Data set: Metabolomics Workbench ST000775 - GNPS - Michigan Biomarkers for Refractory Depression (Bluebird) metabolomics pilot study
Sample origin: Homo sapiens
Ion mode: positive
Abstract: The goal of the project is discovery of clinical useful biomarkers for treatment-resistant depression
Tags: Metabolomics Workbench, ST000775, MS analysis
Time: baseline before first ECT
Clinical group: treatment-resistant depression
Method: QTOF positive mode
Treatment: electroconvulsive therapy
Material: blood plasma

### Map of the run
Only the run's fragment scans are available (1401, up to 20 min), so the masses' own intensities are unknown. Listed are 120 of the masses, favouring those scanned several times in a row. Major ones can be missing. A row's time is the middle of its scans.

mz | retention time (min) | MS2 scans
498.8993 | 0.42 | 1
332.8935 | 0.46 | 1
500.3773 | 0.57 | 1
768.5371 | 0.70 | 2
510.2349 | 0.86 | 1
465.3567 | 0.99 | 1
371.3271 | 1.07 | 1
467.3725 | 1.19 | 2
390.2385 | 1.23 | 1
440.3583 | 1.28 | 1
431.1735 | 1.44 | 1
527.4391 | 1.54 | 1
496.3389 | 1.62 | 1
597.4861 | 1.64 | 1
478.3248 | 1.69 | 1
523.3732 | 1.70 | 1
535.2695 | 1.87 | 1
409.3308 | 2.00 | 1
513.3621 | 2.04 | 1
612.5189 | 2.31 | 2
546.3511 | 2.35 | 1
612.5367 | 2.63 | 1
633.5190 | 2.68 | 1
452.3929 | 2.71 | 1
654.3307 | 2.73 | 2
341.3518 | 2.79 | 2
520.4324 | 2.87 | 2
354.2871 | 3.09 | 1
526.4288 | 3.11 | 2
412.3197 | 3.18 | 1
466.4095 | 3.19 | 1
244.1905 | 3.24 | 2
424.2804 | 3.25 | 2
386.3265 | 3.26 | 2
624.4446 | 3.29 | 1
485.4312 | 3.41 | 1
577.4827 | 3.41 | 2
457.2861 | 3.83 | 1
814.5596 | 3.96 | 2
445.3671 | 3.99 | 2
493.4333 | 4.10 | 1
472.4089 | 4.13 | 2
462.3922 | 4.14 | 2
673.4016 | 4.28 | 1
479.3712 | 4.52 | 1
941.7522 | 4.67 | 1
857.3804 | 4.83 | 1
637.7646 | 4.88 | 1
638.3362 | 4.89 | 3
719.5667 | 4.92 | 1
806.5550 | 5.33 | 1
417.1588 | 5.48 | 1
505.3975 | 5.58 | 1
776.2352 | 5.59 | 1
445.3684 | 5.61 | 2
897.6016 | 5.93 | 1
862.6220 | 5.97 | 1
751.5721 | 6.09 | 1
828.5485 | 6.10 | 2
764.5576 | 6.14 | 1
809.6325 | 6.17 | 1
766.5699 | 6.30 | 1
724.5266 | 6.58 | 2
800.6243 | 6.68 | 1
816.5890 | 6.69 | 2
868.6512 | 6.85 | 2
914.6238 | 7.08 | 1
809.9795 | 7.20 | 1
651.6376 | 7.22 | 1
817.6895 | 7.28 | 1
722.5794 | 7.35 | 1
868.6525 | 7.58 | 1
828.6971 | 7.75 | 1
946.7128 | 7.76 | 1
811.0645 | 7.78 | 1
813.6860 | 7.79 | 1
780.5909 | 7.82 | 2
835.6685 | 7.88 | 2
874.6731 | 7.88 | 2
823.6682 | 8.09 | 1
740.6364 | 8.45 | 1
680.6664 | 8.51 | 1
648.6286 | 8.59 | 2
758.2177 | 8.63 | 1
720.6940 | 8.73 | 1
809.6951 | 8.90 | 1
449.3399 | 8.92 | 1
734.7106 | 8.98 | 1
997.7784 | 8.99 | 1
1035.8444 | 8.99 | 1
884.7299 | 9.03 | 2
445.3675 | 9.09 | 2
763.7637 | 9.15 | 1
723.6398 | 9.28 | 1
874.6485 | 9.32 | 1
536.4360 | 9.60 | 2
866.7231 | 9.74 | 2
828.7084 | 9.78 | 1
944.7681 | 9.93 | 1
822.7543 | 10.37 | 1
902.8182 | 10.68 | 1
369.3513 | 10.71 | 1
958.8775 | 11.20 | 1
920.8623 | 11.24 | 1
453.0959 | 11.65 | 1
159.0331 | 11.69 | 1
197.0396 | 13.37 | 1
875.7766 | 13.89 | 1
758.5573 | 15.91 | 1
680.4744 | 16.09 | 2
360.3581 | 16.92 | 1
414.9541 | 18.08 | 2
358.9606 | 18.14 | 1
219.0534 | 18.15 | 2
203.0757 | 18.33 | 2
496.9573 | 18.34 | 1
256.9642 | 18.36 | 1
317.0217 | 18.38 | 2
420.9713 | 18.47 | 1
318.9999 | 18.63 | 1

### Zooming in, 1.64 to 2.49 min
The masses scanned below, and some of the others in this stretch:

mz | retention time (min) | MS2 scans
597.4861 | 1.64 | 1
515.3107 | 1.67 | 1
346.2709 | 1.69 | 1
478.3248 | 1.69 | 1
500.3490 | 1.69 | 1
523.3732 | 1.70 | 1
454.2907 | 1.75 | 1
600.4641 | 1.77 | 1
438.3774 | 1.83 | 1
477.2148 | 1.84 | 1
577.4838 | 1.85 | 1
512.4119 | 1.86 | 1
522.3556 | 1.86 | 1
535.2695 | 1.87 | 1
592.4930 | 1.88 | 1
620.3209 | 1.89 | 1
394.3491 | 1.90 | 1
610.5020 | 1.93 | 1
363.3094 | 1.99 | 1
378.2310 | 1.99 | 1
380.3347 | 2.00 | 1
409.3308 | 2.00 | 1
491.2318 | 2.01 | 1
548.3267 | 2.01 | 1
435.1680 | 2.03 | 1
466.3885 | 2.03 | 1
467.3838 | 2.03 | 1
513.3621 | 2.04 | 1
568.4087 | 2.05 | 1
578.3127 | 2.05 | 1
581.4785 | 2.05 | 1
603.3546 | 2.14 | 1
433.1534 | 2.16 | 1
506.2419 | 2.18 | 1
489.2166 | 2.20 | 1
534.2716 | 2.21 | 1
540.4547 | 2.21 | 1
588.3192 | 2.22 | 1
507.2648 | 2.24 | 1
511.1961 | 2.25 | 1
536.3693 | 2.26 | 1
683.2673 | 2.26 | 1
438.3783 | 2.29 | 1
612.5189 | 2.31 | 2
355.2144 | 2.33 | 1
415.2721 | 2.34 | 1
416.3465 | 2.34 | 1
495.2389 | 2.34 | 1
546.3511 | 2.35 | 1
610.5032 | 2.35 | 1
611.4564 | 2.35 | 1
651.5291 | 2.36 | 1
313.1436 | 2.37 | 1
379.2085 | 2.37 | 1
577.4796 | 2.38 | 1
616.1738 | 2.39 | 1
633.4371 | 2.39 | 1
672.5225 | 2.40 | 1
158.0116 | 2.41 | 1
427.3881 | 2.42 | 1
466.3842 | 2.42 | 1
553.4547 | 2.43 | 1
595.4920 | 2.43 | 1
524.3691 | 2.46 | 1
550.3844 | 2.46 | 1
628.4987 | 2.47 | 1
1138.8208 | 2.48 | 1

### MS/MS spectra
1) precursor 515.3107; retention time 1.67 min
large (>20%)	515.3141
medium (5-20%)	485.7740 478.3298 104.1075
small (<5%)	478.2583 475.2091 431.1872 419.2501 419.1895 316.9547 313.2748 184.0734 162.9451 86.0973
By mass alone: 104.1075 C5H14NO+, 86.0973 C5H12N+.

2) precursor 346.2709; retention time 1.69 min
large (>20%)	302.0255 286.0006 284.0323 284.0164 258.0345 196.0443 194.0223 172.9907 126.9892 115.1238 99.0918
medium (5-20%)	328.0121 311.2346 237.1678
Precursor loses H2O + NH3 to 311.2346. By mass alone: 115.1238 C6H15N2+, 99.0918 C5H11N2+.

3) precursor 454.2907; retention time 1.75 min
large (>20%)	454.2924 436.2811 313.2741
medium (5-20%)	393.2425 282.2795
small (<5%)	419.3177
lysophosphatidylethanolamine; LPE 16:0; C21H44NO7P; [M+H]+.
Peak assignments: 282.2795 C18H36NO+; 313.2741 C19H37O3+; 393.2425 C19H38O6P+; 436.2811 C21H43NO6P+; 454.2924 C21H45NO7P+ precursor

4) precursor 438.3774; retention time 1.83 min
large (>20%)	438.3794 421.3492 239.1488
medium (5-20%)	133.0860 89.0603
The ion is C23H52NO6+. A better scan would help confirm this.

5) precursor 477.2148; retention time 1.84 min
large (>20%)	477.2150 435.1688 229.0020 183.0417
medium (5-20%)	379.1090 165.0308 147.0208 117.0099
Tentative composition C22H39O7P2+. Likely class: Benzene and substituted derivatives.
Peak assignments: 147.0208 C5H8O3P+; 165.0308 C5H10O4P+; 229.0020 C5H11O6P2+; 379.1090 C15H25O7P2+; 435.1688 C19H33O7P2+; 477.2150 C22H39O7P2+ precursor

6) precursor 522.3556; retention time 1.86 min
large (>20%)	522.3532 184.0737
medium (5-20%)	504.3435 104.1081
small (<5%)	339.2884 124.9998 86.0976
Level 3: LPC 18:1 | C26H52NO7P | [M+H]+. Double-bond position and branching are not determined.
Peak assignments: 86.0976 C5H12N+; 104.1081 C5H14NO+; 124.9998 C2H6O4P+; 184.0737 C5H15NO4P+; 339.2884 C21H39O3+; 504.3435 C26H51NO6P+; 522.3532 C26H53NO7P+ precursor

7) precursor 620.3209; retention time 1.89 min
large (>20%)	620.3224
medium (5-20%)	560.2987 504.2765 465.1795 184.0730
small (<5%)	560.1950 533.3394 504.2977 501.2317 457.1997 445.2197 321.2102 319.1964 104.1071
Precursor loses C2H4O2 to 560.2987. By mass alone: 104.1071 C5H14NO+.

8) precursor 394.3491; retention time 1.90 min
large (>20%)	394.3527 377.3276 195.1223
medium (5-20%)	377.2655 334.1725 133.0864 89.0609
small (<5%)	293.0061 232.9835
Ion C21H48NO5+, likely [M+NH4]+ of C21H44O5; structure open. Likely class: Organooxygen compounds.
Peak assignments: 195.1223 C8H19O5+; 377.3276 C21H45O5+; 394.3527 C21H48NO5+ precursor
Candidates for C21H44O5 [M+NH4]+, with the chance of each: 2-[2-[2-(2-tridecoxyethoxy)ethoxy]ethoxy]ethanol, CCCCCCCCCCCCCOCCOCCOCCOCCO 0.25; 2-[2-[2-[2-(11-methyldodecoxy)ethoxy]ethoxy]ethoxy]ethanol, CC(C)CCCCCCCCCCOCCOCCOCCOCCO 0.03; not listed 0.72

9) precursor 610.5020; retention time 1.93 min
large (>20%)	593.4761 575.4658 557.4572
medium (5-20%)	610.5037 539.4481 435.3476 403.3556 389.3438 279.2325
Ion C36H68NO6+, likely [M+NH4]+ of C36H64O6; structure open.
Peak assignments: 279.2325 C18H31O2+; 389.3438 C26H45O2+; 403.3556 C27H47O2+; 435.3476 C27H47O4+; 539.4481 C36H59O3+; 557.4572 C36H61O4+; 575.4658 C36H63O5+; 593.4761 C36H65O6+; 610.5037 C36H68NO6+ precursor

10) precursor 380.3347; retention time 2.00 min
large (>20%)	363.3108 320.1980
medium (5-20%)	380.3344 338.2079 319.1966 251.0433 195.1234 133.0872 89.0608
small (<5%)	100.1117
Tentative composition C20H46NO5+. A better scan would help confirm this.

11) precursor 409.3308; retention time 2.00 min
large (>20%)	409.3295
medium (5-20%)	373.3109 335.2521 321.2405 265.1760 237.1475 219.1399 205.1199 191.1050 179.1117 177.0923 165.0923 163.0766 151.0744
Tentative composition C25H45O4+. A better scan would help confirm this.

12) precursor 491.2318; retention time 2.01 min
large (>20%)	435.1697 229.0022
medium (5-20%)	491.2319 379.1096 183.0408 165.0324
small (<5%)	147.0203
Tentative composition C23H41O7P2+. Likely class: Benzene and substituted derivatives.
Peak assignments: 147.0203 C5H8O3P+; 165.0324 C5H10O4P+; 229.0022 C5H11O6P2+; 379.1096 C15H25O7P2+; 435.1697 C19H33O7P2+; 491.2319 C23H41O7P2+ precursor

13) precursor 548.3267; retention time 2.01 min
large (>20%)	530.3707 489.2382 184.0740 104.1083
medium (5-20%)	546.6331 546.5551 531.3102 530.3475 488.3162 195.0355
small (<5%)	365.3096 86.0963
By mass alone: 104.1083 C5H14NO+. Formula candidates: C27H52NO6P2+ 0.23; C32H48NNaO3P+ 0.10.

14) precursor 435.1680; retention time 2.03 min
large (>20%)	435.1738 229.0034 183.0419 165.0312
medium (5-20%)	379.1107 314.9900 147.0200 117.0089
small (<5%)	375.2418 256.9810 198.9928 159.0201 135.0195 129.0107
Ion C19H33O7P2+, likely [M+H]+ of C19H32O7P2; structure open. Likely class: Benzene and substituted derivatives.
Peak assignments: 147.0200 C5H8O3P+; 159.0201 C6H8O3P+; 165.0312 C5H10O4P+; 198.9928 C4H9O5P2+; 229.0034 C5H11O6P2+; 435.1738 C19H33O7P2+ precursor
Candidates for C19H32O7P2 [M+H]+, with the chance of each: CC(C)(C)c1ccc(OP2OCC(CO)(COP(O)O)CO2)c(C(C)(C)C)c1 (in silico) 0.20; not listed 0.80

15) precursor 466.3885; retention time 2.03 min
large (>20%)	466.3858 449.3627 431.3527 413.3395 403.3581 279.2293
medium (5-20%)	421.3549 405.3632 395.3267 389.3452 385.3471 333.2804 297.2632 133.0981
Precursor loses NH3 to 449.3627, H2O + NH3 to 431.3527. Formula candidates: C28H52NO4+ 0.90. Under C28H52NO4+: fragments: 449.3627 C28H49O4+, 431.3527 C28H47O3+, 413.3395 C28H45O2+, 403.3581 C27H47O2+, 385.3471 C27H45O+, 333.2804 C22H37O2+. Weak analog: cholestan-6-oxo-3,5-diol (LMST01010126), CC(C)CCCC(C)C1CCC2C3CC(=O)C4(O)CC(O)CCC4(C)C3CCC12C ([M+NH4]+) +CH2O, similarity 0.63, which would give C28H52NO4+.

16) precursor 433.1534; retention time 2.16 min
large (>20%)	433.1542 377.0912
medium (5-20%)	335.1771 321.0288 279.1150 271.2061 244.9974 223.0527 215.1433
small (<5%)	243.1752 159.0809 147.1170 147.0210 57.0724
Precursor loses C4H8 to 377.0912, H3PO4 to 335.1771. By mass alone: 147.1170 C11H15+. Formula candidates: C24H27NaO4P+ 0.09.

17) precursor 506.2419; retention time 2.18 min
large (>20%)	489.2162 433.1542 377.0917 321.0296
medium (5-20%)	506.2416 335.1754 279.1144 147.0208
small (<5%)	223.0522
Ion C23H42NO7P2+, likely [M+NH4]+ of C23H38O7P2; structure open.
Peak assignments: 147.0208 C5H8O3P+; 223.0522 C11H12O3P+; 321.0296 C11H15O7P2+; 377.0917 C15H23O7P2+; 433.1542 C19H31O7P2+; 489.2162 C23H39O7P2+; 506.2416 C23H42NO7P2+ precursor
Candidates for C23H38O7P2 [M+NH4]+, with the chance of each: CC(C)(C)c1cc(C(C)(C)C)c(OP2OCC3(CO2)COP(=O)(O)OC3)c(C(C)(C)C)c1 (in silico) 0.18; not listed 0.82

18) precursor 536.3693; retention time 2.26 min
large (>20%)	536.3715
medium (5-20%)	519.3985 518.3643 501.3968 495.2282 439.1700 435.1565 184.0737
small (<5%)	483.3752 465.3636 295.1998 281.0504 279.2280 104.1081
[M+H]+ of LPC 19:1, C27H54NO7P (rule-based lipid annotation).
Peak assignments: 104.1081 C5H14NO+; 184.0737 C5H15NO4P+; 518.3643 C27H53NO6P+; 536.3715 C27H55NO7P+ precursor

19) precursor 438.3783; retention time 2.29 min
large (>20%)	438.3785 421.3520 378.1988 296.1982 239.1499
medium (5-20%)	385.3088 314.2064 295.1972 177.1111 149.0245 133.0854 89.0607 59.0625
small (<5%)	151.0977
Ion C23H52NO6+, likely [M+NH4]+ of C23H48O6; structure open. Likely class: Organooxygen compounds.
Peak assignments: 151.0977 C6H15O4+; 239.1499 C10H23O6+; 421.3520 C23H49O6+; 438.3785 C23H52NO6+ precursor
Candidates for C23H48O6 [M+NH4]+, with the chance of each: 2-[2-[2-[2-(2-tridecoxyethoxy)ethoxy]ethoxy]ethoxy]ethanol, CCCCCCCCCCCCCOCCOCCOCCOCCOCCO 0.40; not listed 0.60

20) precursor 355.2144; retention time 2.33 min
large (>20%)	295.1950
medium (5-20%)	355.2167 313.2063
Precursor loses C2H2O to 313.2063, C2H4O2 to 295.1950.

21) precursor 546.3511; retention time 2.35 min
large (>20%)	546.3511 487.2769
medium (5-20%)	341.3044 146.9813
The ion is C26H54NNaO7P+. This ion alone may not settle the call.

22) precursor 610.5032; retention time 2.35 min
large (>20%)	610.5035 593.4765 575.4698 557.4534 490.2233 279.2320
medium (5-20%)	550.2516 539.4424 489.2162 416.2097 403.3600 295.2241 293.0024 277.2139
Ion C36H68NO6+, likely [M+NH4]+ of C36H64O6; structure open. A better scan would help confirm this.
Peak assignments: 279.2320 C18H31O2+; 403.3600 C27H47O2+; 575.4698 C36H63O5+; 593.4765 C36H65O6+; 610.5035 C36H68NO6+ precursor

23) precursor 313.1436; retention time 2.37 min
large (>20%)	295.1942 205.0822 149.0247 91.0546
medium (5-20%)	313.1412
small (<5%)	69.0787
Tentative composition C19H21O4+. A better scan would help confirm this.
Peak assignments: 91.0546 C7H7+; 149.0247 C8H5O3+; 313.1412 C19H21O4+ precursor

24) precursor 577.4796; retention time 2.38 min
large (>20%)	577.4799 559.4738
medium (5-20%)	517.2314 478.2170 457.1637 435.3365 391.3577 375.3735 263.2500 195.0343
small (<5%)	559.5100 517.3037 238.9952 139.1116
The ion is C36H65O5+. A better scan would help confirm this.

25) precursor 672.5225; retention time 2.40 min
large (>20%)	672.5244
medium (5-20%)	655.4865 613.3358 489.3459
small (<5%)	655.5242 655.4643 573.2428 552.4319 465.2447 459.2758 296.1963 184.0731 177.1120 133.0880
Unknown.

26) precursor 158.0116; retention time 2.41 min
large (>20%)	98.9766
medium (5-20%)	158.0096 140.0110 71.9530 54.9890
Reads as inorganic or metal-containing ion.

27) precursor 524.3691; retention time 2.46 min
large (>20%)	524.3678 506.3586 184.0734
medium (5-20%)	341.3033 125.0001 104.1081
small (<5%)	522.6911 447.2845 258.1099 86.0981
Fragments are those of a lysophosphatidylcholine. Mass fits LPC 18:0, C26H54NO7P, as [M+H]+.
Peak assignments: 104.1081 C5H14NO+; 125.0001 C2H6O4P+; 184.0734 C5H15NO4P+; 258.1099 C8H21NO6P+; 506.3586 C26H53NO6P+; 524.3678 C26H55NO7P+ precursor

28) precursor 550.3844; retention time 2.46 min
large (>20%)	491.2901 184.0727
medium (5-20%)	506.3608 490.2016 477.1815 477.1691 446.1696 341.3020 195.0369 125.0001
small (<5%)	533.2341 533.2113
Probably LPC 20:1, C28H56NO7P, as [M+H]+.
Peak assignments: 125.0001 C2H6O4P+; 184.0727 C5H15NO4P+; 506.3608 C26H53NO6P+

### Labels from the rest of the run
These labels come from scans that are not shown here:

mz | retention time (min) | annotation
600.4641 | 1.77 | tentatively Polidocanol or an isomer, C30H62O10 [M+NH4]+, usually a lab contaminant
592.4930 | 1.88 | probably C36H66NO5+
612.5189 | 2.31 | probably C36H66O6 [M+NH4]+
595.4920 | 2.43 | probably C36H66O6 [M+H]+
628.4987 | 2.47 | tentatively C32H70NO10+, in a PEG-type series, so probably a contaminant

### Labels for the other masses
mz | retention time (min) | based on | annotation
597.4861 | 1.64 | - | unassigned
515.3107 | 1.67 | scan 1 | unassigned
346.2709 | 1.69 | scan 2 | unassigned
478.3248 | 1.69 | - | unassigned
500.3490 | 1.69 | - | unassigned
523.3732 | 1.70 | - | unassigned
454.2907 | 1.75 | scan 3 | LPE 16:0, C21H44NO7P [M+H]+
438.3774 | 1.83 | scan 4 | probably C23H52NO6+
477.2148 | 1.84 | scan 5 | tentatively C22H39O7P2+
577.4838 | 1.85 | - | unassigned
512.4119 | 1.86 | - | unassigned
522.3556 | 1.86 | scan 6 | LPC 18:1, C26H52NO7P [M+H]+
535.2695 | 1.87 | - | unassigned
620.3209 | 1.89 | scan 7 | unassigned
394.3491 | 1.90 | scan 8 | probably C21H44O5 [M+NH4]+
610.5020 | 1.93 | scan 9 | probably C36H64O6 [M+NH4]+
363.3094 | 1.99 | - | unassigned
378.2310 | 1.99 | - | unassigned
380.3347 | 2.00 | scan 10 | tentatively C20H46NO5+
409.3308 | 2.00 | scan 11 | tentatively C25H45O4+
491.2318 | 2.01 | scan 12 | tentatively C23H41O7P2+
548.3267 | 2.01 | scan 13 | unassigned
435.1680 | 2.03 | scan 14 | probably C19H32O7P2 [M+H]+
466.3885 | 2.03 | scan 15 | unassigned
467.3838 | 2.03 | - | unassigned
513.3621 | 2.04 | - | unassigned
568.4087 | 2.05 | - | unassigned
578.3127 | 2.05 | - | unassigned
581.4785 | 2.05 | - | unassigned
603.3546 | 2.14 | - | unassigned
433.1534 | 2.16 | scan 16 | unassigned
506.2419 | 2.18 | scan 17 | probably C23H38O7P2 [M+NH4]+
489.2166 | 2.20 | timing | probably [M+H]+ of the molecule that gives 506.2419 (C23H38O7P2)
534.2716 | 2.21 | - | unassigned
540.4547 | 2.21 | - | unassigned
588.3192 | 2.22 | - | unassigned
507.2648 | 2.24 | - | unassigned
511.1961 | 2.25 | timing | probably [M+Na]+ of the molecule that gives 506.2419 (C23H38O7P2)
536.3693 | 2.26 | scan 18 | LPC 19:1, C27H54NO7P [M+H]+
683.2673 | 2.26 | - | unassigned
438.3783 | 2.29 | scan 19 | probably C23H48O6 [M+NH4]+
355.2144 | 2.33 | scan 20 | unassigned
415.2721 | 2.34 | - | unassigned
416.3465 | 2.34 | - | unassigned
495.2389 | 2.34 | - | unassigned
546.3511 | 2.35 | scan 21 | probably C26H54NNaO7P+
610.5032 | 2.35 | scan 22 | probably C36H64O6 [M+NH4]+
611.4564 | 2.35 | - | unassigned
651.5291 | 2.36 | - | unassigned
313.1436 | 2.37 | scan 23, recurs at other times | tentatively C19H21O4+ (perhaps background, or a peak's tail)
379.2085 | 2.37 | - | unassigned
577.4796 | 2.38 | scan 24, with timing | probably [M+H-H2O]+ of the molecule that gives 595.4920 (C36H66O6)
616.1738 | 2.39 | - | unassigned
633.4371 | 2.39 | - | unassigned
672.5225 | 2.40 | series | probably a PEG-type polymer or detergent, in a series with steps of C2H4O
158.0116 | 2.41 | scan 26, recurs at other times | probably an inorganic or metal-containing ion (perhaps background, or a peak's tail)
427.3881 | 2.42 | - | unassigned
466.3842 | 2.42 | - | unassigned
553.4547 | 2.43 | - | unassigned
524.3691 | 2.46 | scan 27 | LPC 18:0, C26H54NO7P [M+H]+
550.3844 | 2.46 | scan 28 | likely LPC 20:1, C28H56NO7P [M+H]+
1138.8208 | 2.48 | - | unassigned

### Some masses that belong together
- At 2.18 min, 3 masses probably come from one molecule, C23H38O7P2: 506.2419 [M+NH4]+, 489.2166 [M+H]+ and 511.1961 [M+Na]+.
- At 2.43 min, 2 masses probably come from one molecule, C36H66O6: 595.4920 [M+H]+ and 577.4796 [M+H-H2O]+.